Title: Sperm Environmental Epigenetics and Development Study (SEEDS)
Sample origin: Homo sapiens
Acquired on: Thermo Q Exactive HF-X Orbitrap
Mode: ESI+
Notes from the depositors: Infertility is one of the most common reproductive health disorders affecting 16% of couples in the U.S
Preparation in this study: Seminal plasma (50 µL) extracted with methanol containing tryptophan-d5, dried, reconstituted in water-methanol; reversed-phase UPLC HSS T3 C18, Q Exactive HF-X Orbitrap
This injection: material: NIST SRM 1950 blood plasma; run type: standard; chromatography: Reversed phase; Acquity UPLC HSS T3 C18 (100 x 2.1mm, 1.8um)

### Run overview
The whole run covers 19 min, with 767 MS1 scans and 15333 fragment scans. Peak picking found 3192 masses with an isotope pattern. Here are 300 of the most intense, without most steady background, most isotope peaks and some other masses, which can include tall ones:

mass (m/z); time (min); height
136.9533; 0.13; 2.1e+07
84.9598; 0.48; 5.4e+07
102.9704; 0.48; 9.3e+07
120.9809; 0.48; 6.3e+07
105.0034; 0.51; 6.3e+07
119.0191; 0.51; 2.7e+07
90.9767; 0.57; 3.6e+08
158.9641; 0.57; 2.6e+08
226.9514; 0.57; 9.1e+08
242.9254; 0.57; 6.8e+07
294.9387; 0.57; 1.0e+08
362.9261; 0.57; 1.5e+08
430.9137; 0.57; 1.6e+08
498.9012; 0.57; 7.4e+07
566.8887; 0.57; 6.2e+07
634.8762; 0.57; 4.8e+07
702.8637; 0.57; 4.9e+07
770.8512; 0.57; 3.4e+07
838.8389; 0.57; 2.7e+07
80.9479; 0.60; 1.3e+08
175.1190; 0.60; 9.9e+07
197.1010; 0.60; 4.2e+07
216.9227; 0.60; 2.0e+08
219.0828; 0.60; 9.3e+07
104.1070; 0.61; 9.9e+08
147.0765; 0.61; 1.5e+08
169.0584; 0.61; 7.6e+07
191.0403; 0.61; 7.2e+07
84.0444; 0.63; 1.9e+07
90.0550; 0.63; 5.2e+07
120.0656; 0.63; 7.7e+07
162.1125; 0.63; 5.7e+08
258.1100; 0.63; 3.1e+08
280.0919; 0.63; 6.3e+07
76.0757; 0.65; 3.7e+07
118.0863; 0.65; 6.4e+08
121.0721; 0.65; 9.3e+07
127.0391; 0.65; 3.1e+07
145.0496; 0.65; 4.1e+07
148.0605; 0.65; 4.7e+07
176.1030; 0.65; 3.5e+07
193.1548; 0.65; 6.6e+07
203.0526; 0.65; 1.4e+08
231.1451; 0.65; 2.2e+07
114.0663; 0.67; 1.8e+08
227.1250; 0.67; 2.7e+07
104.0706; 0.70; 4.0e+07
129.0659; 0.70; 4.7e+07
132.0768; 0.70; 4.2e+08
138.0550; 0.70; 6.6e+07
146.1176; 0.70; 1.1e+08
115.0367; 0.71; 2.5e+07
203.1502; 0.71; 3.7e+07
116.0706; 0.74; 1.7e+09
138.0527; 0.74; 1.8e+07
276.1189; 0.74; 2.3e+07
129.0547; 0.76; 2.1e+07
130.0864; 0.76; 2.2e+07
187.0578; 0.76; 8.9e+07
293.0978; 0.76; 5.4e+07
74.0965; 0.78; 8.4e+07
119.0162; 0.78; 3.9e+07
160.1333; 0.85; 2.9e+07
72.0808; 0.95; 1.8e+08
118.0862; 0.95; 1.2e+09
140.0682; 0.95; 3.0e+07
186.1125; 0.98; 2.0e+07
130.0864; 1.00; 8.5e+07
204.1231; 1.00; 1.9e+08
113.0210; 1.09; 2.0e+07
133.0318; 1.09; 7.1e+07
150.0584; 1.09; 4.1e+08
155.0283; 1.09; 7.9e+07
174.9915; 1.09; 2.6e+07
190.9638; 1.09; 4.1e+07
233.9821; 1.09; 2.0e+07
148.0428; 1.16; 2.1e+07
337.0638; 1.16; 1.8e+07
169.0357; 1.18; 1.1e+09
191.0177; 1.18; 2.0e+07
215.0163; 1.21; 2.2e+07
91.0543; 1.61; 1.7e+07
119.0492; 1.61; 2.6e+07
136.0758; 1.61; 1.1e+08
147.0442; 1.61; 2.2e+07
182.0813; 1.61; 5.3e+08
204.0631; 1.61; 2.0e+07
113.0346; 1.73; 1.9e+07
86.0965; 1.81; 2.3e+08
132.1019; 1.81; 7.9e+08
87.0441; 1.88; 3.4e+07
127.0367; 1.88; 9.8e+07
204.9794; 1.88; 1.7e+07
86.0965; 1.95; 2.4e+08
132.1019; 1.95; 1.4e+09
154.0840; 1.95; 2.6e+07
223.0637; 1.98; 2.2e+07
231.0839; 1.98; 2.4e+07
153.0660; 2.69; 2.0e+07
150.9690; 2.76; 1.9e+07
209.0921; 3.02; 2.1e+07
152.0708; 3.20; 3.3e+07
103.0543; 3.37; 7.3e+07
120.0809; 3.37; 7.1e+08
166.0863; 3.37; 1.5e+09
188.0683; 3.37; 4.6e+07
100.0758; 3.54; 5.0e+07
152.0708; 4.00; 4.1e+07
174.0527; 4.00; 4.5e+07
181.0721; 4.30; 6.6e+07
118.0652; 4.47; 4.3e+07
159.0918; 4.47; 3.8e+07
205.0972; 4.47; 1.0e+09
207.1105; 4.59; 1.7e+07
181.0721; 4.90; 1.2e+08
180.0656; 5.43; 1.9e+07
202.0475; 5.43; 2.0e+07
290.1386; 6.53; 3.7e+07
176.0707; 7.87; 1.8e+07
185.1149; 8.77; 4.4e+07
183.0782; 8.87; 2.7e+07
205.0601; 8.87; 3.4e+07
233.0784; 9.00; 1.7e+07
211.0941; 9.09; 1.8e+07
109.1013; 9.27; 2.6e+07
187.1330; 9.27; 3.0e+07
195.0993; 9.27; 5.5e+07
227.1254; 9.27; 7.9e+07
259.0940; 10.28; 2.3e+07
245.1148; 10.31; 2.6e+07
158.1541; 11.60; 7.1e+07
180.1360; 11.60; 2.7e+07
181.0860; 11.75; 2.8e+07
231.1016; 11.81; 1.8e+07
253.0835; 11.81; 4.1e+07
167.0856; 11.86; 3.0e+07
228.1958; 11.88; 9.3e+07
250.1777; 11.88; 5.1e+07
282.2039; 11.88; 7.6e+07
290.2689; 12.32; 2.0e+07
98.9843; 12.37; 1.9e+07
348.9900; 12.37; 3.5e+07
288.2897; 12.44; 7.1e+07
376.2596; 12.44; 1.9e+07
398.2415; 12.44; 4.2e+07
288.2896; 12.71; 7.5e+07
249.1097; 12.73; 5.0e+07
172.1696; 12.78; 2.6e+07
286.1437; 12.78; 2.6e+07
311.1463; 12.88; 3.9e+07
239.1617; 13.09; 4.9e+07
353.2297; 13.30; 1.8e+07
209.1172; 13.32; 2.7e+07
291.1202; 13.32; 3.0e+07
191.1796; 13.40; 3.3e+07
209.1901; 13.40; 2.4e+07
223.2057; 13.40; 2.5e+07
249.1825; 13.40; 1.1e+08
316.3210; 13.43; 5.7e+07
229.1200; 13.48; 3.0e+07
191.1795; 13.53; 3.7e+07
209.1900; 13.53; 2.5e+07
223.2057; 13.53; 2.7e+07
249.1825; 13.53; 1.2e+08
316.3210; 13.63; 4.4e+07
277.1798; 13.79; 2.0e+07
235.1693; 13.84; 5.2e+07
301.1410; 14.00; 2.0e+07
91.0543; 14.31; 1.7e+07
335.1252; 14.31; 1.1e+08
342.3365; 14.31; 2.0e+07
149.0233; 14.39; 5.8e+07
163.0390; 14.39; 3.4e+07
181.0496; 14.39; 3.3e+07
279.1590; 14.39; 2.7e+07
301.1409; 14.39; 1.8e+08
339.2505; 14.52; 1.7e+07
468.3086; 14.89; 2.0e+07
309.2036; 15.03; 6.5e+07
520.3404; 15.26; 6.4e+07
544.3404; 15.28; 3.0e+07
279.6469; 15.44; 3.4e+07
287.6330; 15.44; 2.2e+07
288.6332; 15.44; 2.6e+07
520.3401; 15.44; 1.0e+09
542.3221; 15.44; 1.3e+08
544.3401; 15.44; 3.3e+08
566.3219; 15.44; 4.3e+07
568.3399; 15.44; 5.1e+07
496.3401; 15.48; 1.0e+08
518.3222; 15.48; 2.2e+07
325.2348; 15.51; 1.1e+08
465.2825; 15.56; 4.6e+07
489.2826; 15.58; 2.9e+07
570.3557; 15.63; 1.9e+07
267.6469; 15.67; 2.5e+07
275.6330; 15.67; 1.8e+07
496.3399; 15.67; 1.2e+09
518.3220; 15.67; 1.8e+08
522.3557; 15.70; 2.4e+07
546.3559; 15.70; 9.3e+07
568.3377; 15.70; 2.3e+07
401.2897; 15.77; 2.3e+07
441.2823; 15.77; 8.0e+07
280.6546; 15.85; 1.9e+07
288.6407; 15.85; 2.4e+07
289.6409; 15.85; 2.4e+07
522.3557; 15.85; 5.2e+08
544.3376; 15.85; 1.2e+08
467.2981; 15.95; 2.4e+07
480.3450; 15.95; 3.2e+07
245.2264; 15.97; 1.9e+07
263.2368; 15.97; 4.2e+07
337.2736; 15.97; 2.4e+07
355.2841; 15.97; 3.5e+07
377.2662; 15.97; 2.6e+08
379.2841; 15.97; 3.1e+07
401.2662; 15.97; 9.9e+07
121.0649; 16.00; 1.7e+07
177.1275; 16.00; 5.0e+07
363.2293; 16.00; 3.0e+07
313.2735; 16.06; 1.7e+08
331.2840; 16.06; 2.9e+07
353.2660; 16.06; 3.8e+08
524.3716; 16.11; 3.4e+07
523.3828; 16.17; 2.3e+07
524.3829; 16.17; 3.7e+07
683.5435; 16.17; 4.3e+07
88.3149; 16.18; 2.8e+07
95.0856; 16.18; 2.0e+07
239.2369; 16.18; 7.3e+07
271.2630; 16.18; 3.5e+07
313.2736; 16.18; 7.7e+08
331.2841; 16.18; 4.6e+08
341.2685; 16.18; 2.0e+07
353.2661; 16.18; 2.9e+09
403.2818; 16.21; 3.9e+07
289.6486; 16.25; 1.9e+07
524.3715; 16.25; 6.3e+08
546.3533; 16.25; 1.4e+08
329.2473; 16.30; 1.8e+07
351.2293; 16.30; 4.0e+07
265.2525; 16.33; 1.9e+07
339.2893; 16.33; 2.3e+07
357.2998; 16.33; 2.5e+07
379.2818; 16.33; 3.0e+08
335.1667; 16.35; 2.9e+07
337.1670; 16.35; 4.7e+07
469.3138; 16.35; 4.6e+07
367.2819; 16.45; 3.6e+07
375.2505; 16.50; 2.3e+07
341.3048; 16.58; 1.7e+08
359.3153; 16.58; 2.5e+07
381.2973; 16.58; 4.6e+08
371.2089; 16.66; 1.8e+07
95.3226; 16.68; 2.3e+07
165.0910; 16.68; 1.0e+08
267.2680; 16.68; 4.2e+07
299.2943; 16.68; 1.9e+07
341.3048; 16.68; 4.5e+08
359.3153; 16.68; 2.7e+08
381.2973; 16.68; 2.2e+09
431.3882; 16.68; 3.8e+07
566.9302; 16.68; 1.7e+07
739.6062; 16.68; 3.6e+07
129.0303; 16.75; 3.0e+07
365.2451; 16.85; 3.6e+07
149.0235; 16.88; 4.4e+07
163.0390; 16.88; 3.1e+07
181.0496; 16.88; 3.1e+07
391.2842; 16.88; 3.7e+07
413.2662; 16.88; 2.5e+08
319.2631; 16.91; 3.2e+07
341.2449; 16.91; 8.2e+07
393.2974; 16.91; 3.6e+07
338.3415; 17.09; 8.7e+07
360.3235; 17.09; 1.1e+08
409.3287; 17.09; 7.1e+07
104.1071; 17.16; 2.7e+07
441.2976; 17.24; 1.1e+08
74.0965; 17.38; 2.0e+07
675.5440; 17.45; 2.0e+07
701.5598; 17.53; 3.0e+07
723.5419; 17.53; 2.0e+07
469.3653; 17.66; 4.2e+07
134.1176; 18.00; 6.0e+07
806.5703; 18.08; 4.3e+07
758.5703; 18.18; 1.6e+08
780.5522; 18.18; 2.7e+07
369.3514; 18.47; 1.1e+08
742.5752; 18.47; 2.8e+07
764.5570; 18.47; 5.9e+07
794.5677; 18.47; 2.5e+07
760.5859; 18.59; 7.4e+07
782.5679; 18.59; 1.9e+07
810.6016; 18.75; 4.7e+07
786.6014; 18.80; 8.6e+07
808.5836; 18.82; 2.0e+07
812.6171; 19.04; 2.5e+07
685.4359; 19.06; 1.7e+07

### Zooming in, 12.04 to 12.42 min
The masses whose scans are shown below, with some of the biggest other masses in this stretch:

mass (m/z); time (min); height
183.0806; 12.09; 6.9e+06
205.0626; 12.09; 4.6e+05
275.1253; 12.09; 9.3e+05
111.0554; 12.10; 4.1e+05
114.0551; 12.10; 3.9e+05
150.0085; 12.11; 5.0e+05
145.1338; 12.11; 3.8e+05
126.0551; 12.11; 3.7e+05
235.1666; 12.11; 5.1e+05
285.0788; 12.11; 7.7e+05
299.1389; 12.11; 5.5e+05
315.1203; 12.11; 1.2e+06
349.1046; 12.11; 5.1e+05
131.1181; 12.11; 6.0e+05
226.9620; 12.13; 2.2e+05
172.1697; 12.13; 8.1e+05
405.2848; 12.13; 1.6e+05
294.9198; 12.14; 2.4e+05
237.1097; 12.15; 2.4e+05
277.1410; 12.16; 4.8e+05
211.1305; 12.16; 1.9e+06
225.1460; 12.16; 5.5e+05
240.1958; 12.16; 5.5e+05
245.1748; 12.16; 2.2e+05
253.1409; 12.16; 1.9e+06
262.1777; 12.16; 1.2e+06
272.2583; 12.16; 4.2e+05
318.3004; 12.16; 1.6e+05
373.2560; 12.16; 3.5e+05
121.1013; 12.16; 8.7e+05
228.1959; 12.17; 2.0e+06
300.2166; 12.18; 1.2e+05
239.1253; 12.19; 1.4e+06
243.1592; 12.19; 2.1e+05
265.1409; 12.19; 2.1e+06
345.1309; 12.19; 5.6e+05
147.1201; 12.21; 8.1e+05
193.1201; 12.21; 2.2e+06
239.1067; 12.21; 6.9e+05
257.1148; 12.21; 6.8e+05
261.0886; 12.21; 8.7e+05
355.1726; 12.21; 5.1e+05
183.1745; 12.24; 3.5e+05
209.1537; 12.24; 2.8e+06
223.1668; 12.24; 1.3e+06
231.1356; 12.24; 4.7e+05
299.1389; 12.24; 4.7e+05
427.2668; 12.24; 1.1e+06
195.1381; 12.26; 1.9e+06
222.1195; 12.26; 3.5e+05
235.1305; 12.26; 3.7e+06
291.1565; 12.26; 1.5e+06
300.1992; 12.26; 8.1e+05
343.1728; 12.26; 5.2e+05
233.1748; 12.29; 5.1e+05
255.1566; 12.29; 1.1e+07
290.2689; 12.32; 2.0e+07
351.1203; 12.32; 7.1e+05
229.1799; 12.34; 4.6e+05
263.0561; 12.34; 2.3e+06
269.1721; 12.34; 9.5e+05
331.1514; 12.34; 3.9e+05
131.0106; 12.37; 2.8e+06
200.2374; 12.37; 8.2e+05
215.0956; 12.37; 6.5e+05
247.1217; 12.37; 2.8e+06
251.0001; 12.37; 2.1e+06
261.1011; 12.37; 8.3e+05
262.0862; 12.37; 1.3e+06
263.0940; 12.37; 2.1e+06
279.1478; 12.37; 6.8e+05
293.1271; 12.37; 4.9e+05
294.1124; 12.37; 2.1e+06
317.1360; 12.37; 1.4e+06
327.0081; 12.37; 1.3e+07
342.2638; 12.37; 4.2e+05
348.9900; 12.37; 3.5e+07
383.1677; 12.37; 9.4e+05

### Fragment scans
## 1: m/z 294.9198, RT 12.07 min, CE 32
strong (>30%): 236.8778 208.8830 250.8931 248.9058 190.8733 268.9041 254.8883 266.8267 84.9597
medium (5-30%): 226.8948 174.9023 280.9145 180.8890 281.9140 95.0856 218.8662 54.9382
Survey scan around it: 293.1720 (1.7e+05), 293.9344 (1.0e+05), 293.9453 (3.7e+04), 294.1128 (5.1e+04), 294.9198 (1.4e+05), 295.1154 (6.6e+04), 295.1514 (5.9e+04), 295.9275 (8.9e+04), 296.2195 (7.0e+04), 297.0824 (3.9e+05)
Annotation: Likely inorganic or metal-containing ion. Confidence 0.80.

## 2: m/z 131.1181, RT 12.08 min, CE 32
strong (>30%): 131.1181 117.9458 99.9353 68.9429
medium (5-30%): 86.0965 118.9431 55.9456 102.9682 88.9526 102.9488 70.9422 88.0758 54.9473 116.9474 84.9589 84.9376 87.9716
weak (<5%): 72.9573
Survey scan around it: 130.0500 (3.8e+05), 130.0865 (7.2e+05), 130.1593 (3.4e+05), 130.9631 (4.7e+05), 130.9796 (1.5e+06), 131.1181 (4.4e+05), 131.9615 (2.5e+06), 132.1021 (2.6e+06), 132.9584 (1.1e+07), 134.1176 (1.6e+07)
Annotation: Likely inorganic or metal-containing ion. Confidence 0.80. The spectrum may be mixed.

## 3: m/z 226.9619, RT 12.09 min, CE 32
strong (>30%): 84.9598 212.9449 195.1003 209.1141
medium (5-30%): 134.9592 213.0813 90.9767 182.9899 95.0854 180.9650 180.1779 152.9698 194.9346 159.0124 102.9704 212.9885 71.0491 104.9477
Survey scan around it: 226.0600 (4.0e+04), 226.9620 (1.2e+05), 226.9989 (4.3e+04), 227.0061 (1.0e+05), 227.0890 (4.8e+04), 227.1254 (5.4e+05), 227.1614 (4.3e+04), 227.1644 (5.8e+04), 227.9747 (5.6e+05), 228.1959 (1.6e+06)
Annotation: No confident match or formula. The spectrum may be mixed.

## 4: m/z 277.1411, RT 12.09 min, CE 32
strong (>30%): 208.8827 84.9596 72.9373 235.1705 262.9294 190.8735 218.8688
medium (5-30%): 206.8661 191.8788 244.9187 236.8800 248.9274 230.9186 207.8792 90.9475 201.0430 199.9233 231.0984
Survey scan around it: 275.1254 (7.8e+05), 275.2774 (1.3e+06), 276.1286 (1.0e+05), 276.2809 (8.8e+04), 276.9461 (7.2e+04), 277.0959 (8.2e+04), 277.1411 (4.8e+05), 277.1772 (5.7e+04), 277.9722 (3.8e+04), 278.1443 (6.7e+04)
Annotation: Likely inorganic or metal-containing ion. Confidence 0.80.

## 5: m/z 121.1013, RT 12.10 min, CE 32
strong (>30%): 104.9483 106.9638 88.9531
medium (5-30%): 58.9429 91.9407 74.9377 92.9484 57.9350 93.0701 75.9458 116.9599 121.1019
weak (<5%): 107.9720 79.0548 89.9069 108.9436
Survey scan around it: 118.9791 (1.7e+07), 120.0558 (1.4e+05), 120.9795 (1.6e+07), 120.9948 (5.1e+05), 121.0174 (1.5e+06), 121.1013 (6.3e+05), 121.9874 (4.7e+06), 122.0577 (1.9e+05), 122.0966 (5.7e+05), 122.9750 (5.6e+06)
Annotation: Likely inorganic or metal-containing ion. Confidence 0.80. The spectrum may be mixed.

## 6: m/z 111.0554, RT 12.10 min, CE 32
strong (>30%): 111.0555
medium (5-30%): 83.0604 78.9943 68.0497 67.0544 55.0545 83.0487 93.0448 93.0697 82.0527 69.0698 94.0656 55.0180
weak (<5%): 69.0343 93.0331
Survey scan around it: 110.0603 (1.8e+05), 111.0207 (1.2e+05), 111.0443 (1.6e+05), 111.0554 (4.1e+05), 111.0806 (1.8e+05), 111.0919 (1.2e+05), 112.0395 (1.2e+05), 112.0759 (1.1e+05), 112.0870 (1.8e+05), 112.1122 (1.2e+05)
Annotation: Likely formula C5H6N2O ([M+H]+, ion C5H7N2O+). Confidence 0.83. The spectrum may be mixed.
Peak formulas, by exact mass:
- 55.0180 C3H3O+ loss of C2H4N2
- 55.0545 C4H7+ loss of CN2O
- 68.0497 C4H6N+ loss of HNCO
- 69.0343 C4H5O+ loss of CH2N2
- 83.0604 C4H7N2+ loss of CO
- 93.0448 C5H5N2+ loss of H2O
- 111.0555 C5H7N2O+ (precursor)
Structure candidates for C5H6N2O [M+H]+, most likely first:
- 0.44 Imidazole-4-acetaldehyde, O=CCc1c[nH]cn1
- 0.56 none of these

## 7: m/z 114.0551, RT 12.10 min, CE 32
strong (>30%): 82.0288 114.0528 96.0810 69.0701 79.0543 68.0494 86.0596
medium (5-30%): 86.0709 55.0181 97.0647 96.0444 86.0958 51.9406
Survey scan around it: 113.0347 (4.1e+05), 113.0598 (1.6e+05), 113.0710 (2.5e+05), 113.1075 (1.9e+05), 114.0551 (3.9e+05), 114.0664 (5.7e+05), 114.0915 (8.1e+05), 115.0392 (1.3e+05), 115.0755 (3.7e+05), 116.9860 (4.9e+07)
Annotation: Likely formula C5H7NO2 ([M+H]+, ion C5H8NO2+). The spectrum may be mixed.

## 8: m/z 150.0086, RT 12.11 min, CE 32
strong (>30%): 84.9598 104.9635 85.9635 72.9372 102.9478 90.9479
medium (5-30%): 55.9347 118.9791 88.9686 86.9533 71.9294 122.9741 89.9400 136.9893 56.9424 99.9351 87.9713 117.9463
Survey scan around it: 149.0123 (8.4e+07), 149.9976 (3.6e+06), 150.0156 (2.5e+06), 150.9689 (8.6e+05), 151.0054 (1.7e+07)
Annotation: Likely inorganic or metal-containing ion. Confidence 0.80. The spectrum may be mixed.

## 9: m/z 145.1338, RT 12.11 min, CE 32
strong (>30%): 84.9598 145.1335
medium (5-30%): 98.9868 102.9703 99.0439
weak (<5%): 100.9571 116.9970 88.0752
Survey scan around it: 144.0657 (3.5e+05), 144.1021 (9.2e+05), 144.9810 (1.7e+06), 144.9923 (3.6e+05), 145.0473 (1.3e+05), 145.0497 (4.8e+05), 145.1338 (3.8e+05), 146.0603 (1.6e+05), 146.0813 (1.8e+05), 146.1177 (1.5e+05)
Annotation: Tentative composition C7H17N2O+. Much of the strong signal is not assigned to this ion. The spectrum may be mixed.

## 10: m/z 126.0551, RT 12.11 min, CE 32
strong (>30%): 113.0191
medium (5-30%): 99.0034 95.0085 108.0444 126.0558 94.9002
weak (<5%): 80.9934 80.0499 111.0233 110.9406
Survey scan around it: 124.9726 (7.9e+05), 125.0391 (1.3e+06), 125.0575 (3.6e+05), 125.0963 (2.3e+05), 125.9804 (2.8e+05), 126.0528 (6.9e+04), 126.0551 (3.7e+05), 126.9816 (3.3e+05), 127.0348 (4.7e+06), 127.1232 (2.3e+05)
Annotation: Tentative composition C6H8NO2+. Much of the strong signal is not assigned to this ion. The spectrum may be mixed.

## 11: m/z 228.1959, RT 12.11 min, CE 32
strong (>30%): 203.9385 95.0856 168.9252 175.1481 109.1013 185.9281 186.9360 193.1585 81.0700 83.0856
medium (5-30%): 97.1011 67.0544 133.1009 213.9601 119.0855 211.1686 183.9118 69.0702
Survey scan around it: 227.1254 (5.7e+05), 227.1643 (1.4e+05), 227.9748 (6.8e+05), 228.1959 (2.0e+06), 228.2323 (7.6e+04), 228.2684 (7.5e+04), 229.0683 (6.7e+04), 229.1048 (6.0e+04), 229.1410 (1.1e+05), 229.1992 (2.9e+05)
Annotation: Ion formula C13H26NO2+; adduct and structure open. Confidence 0.99.
Peak formulas, by exact mass:
- 67.0544 C5H7+ loss of C8H19NO2
- 69.0702 C5H9+ loss of C8H17NO2
- 81.0700 C6H9+ loss of C7H17NO2
- 83.0856 C6H11+ loss of C7H15NO2
- 95.0856 C7H11+ loss of C6H15NO2
- 97.1011 C7H13+ loss of C6H13NO2
- 109.1013 C8H13+ loss of C5H13NO2
- 119.0855 C9H11+
- 133.1009 C10H13+
- 175.1481 C13H19+ loss of 2 H2O + NH3
- 193.1585 C13H21O+ loss of H2O + NH3
- 211.1686 C13H23O2+ loss of NH3

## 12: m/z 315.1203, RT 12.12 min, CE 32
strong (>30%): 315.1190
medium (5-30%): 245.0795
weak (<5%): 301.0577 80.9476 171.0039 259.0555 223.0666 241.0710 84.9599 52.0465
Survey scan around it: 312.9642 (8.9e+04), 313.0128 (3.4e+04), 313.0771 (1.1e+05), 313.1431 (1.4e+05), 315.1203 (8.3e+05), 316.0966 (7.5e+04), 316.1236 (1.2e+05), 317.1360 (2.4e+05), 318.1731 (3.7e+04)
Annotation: Likely formula C16H20O5 ([M+Na]+, ion C16H20NaO5+). Confidence 0.82.
Peak formulas, by exact mass:
- 245.0795 C12H14NaO4+ loss of C4H6O
- 315.1190 C16H20NaO5+ (precursor)
Structure candidates for C16H20O5 [M+Na]+, most likely first:
- 0.07 CCCCOC(=O)c1ccccc1C(=O)OCC1(C)CO1 (in silico)
- 0.04 2-O-butanoyl 1-O-butyl benzene-1,2-dicarboxylate, CCCCOC(=O)c1ccccc1C(=O)OC(=O)CCC
- 0.89 none of these

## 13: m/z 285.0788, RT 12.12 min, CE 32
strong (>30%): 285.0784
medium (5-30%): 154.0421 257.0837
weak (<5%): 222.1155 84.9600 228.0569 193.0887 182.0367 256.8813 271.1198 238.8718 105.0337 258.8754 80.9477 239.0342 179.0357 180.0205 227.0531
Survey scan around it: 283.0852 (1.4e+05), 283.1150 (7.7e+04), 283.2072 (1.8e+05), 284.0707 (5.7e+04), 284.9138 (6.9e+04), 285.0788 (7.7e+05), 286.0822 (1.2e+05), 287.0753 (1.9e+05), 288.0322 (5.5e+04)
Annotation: Likely formula C16H13ClN2O ([M+H]+, ion C16H14ClN2O+). Confidence 1.00. Likely class: Benzodiazepines.
Peak formulas, by exact mass:
- 105.0337 C7H5O+ loss of C9H9ClN2
- 154.0421 C8H9ClN+ loss of C8H5NO
- 180.0205 C9H7ClNO+ loss of C7H7N
- 182.0367 C9H9ClNO+ loss of C7H5N
- 193.0887 C14H11N+•
- 222.1155 C15H14N2+•
- 228.0569 C14H11ClN+ loss of C2H3NO
- 257.0837 C15H14ClN2+ loss of CO
- 285.0784 C16H14ClN2O+ (precursor)

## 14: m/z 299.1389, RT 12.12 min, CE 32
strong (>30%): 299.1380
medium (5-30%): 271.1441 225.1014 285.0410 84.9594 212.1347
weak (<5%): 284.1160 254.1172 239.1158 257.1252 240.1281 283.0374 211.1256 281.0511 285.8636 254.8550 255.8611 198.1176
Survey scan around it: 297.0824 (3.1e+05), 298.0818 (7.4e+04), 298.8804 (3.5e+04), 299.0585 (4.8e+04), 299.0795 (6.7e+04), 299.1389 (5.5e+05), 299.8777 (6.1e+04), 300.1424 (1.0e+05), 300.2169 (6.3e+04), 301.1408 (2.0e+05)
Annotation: Tentative composition C17H19N2O3+.

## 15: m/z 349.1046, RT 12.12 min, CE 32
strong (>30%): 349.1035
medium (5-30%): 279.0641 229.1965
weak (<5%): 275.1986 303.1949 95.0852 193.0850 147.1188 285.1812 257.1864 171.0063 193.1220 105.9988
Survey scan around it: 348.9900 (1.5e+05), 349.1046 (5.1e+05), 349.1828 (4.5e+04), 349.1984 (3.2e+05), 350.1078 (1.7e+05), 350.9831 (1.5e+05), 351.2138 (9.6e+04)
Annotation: Tentative composition C19H18NaO5+. This scan alone may not settle the call.

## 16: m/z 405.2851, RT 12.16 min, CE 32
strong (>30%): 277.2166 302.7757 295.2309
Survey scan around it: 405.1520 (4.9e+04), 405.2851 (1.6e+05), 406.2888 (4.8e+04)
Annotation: Tentative composition C21H41O7+.

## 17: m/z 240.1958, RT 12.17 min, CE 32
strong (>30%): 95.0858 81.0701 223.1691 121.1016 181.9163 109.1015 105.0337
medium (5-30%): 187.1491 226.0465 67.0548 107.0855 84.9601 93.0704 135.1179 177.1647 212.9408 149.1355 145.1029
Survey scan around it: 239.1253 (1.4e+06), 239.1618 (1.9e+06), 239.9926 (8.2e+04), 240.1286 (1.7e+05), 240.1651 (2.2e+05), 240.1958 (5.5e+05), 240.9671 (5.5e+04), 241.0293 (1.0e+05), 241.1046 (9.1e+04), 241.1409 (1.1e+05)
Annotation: Ion formula C14H26NO2+; adduct and structure open. Confidence 0.99.
Peak formulas, by exact mass:
- 67.0548 C5H7+ loss of C9H19NO2
- 81.0701 C6H9+ loss of C8H17NO2
- 93.0704 C7H9+ loss of C7H17NO2
- 95.0858 C7H11+ loss of C7H15NO2
- 105.0337 C7H5O+
- 107.0855 C8H11+ loss of C6H15NO2
- 109.1015 C8H13+ loss of C6H13NO2
- 121.1016 C9H13+ loss of C5H13NO2
- 135.1179 C10H15+ loss of C4H11NO2
- 177.1647 C13H21+ loss of CH5NO2
- 187.1491 C14H19+ loss of 2 H2O + NH3
- 223.1691 C14H23O2+ loss of NH3

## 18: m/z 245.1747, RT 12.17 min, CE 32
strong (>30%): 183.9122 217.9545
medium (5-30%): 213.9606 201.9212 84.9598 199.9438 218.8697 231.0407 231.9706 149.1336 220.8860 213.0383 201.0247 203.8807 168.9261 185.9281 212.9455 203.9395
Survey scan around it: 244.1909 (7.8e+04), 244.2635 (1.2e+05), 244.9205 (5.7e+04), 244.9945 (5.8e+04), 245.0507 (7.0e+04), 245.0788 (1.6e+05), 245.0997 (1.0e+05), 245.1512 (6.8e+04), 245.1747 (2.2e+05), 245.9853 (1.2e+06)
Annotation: Tentative composition C13H25O4+. Another ion of the same compound would help confirm this. Much of the strong signal is not assigned to this ion. The spectrum may be mixed.

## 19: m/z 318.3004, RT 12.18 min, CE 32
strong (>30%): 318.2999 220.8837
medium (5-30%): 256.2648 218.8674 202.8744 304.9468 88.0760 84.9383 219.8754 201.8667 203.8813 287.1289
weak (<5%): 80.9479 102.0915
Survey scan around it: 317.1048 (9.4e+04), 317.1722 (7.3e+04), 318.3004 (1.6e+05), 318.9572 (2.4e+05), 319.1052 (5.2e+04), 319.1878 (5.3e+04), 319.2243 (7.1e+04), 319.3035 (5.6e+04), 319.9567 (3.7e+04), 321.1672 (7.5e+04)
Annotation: Small ions: 102.0915 C5H12NO+, 88.0760 C4H10NO+. The spectrum may be mixed.

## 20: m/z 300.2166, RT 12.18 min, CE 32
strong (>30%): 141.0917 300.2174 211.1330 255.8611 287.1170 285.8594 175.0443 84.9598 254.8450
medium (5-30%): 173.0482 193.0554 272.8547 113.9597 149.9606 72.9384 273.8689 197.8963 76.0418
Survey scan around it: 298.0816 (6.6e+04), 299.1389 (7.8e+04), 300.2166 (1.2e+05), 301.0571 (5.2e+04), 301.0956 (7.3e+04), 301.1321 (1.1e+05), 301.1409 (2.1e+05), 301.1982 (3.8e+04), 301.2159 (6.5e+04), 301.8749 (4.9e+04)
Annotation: Likely formula C16H26O4 ([M+NH4]+, ion C16H30NO4+). Much of the strong signal is not assigned to this ion.

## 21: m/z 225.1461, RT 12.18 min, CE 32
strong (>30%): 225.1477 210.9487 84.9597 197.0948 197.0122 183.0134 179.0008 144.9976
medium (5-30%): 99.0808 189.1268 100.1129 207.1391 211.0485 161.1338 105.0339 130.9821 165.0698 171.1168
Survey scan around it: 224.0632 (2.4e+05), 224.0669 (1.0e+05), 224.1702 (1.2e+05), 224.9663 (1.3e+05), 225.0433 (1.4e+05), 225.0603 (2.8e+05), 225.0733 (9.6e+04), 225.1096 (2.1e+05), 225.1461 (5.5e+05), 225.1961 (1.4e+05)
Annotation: Small ions: 99.0808 C6H11O+. The spectrum may be mixed.

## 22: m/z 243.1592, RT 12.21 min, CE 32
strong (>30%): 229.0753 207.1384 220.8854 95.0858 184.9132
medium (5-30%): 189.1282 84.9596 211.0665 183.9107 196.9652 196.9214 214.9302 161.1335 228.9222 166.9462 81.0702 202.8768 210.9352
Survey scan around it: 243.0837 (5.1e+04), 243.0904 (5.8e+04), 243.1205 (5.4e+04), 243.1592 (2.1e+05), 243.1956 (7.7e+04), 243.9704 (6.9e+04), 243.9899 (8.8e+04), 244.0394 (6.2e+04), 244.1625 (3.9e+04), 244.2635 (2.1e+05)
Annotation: Tentative composition C13H23O4+. Much of the strong signal is not assigned to this ion. The spectrum may be mixed.

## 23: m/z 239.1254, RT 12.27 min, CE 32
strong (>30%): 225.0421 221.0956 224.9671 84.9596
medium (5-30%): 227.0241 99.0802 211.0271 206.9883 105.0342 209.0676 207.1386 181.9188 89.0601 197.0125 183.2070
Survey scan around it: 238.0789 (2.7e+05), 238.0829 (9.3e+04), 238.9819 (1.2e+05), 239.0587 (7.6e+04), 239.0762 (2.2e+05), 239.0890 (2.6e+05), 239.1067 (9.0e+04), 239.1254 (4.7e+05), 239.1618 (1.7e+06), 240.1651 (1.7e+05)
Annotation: Likely siloxane background ion. This scan alone may not settle the call. Confidence 0.93. The spectrum may be mixed.

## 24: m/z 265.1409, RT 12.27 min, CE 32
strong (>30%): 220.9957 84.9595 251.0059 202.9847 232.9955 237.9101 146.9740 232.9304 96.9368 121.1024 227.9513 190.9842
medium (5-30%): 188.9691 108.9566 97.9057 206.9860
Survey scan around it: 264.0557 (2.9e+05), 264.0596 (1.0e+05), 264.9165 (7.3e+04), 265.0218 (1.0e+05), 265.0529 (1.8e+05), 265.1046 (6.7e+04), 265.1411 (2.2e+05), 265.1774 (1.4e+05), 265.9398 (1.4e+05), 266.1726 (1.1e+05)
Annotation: Tentative composition C13H22NaO4+. Another ion of the same compound would help confirm this. The spectrum may be mixed.

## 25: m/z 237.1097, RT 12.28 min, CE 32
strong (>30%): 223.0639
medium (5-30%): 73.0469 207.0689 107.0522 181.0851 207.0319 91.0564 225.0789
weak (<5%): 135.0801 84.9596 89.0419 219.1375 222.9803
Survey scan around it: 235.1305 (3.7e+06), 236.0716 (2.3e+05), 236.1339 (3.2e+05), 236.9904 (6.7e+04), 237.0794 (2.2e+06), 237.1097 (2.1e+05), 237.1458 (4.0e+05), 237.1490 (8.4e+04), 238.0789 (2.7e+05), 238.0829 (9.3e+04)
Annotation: Likely siloxane background ion. Confidence 0.95. The spectrum may be mixed.

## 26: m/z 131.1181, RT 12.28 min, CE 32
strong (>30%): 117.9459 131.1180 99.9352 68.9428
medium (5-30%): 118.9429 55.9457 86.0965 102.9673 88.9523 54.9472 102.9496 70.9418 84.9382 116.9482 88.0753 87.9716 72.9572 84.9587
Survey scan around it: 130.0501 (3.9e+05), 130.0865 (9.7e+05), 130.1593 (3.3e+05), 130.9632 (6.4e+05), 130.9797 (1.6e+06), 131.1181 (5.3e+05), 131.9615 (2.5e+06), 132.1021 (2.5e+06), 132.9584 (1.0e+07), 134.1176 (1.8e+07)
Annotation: Likely inorganic or metal-containing ion. Confidence 0.80. The spectrum may be mixed.

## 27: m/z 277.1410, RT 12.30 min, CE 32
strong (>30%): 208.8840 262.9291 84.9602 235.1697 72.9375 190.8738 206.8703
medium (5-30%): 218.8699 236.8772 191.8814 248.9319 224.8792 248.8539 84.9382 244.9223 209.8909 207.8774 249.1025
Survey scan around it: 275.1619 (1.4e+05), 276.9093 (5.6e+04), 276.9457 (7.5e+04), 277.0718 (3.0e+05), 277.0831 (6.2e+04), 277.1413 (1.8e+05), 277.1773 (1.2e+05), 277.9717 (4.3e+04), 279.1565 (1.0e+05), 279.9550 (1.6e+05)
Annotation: Likely inorganic or metal-containing ion. Confidence 0.80. The spectrum may be mixed.

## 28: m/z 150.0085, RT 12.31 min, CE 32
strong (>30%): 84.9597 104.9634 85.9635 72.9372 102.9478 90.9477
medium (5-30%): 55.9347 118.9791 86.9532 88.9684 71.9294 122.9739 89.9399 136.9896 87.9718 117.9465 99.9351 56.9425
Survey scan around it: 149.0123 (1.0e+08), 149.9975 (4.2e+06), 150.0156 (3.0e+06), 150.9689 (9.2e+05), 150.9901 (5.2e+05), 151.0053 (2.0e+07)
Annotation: Likely inorganic or metal-containing ion. Confidence 0.80. The spectrum may be mixed.

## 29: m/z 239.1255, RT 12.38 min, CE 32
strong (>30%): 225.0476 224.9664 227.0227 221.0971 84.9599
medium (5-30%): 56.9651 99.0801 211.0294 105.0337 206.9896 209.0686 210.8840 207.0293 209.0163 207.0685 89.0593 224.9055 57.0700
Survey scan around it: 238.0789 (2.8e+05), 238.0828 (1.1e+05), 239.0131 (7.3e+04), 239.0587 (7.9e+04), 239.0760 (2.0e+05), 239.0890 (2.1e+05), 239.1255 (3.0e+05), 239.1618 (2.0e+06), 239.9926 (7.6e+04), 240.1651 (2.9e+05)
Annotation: Likely siloxane background ion. Confidence 0.95. The spectrum may be mixed.

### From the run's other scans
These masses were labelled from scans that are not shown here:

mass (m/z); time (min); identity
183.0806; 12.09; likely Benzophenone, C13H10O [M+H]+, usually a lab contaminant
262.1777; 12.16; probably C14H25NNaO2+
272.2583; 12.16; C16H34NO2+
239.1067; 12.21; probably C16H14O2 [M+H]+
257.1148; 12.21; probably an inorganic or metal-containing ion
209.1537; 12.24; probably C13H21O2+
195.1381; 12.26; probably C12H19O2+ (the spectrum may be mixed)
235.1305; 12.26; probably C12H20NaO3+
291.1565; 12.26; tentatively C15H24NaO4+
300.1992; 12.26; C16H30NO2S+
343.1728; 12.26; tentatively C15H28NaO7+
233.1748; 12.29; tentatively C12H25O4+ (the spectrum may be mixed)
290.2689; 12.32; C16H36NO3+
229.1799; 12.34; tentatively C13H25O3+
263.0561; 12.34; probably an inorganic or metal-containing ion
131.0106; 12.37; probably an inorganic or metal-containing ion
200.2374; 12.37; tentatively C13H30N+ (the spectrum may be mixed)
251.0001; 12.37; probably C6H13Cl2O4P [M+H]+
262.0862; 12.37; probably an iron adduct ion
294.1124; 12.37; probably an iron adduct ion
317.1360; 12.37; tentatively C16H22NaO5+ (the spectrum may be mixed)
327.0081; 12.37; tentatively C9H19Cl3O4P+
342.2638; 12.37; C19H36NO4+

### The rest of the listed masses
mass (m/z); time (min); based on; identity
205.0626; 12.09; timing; probably [M+Na]+ of the molecule that gives 183.0806 (likely Benzophenone), usually a lab contaminant
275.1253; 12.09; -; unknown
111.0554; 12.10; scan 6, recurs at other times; probably C5H6N2O [M+H]+ (the spectrum may be mixed) (perhaps background, or a peak's tail)
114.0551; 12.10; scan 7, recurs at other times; probably C5H7NO2 [M+H]+ (the spectrum may be mixed) (perhaps background, or a peak's tail)
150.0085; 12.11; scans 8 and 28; probably an inorganic or metal-containing ion
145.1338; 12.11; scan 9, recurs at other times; tentatively C7H17N2O+ (the spectrum may be mixed) (perhaps background, or a peak's tail)
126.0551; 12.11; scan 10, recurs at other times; tentatively C6H8NO2+ (the spectrum may be mixed) (perhaps background, or a peak's tail)
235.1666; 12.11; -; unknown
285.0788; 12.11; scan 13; probably C16H13ClN2O [M+H]+
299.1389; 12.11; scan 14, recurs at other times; tentatively C17H19N2O3+ (perhaps background, or a peak's tail)
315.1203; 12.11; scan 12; probably C16H20O5 [M+Na]+
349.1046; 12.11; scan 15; tentatively C19H18NaO5+
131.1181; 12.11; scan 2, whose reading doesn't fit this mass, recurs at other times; unknown (perhaps background, or a peak's tail)
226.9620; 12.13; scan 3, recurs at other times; unknown (perhaps background, or a peak's tail)
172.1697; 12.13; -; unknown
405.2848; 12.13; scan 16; tentatively C21H41O7+
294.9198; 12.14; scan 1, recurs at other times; probably an inorganic or metal-containing ion (perhaps background, or a peak's tail)
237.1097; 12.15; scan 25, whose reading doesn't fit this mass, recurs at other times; unknown (perhaps background, or a peak's tail)
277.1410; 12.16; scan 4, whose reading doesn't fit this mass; unknown
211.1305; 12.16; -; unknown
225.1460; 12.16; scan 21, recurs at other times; unknown (perhaps background, or a peak's tail)
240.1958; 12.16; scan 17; C14H26NO2+
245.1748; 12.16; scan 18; tentatively C13H25O4+ (the spectrum may be mixed)
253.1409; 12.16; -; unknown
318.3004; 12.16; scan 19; unknown
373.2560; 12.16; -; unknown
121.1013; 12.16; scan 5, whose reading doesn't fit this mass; unknown
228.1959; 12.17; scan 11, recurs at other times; C13H26NO2+ (perhaps background, or a peak's tail)
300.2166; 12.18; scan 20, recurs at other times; probably C16H26O4 [M+NH4]+ (the spectrum may be mixed) (perhaps background, or a peak's tail)
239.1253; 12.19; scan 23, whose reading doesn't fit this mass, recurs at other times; unknown (perhaps background, or a peak's tail)
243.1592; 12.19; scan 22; tentatively C13H23O4+ (the spectrum may be mixed)
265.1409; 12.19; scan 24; tentatively C13H22NaO4+ (the spectrum may be mixed)
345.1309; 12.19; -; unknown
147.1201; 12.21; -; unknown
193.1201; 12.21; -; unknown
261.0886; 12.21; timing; probably [M+Na]+ of the molecule that gives 239.1067 (C16H14O2)
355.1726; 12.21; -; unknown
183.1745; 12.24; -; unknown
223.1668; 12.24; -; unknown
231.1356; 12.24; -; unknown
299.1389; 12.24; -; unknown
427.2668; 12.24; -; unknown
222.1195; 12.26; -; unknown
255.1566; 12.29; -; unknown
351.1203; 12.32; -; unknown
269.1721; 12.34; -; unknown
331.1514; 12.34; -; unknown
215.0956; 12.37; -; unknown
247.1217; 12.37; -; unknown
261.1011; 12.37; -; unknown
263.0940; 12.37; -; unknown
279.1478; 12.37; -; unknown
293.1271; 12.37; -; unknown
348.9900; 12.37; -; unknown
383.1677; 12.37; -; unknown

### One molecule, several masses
- At 12.09 min, 2 masses probably come from one molecule, likely Benzophenone (C13H10O), usually a lab contaminant: 183.0806 [M+H]+ and 205.0626 [M+Na]+.
- At 12.21 min, 2 masses probably come from one molecule, C16H14O2: 239.1067 [M+H]+ and 261.0886 [M+Na]+.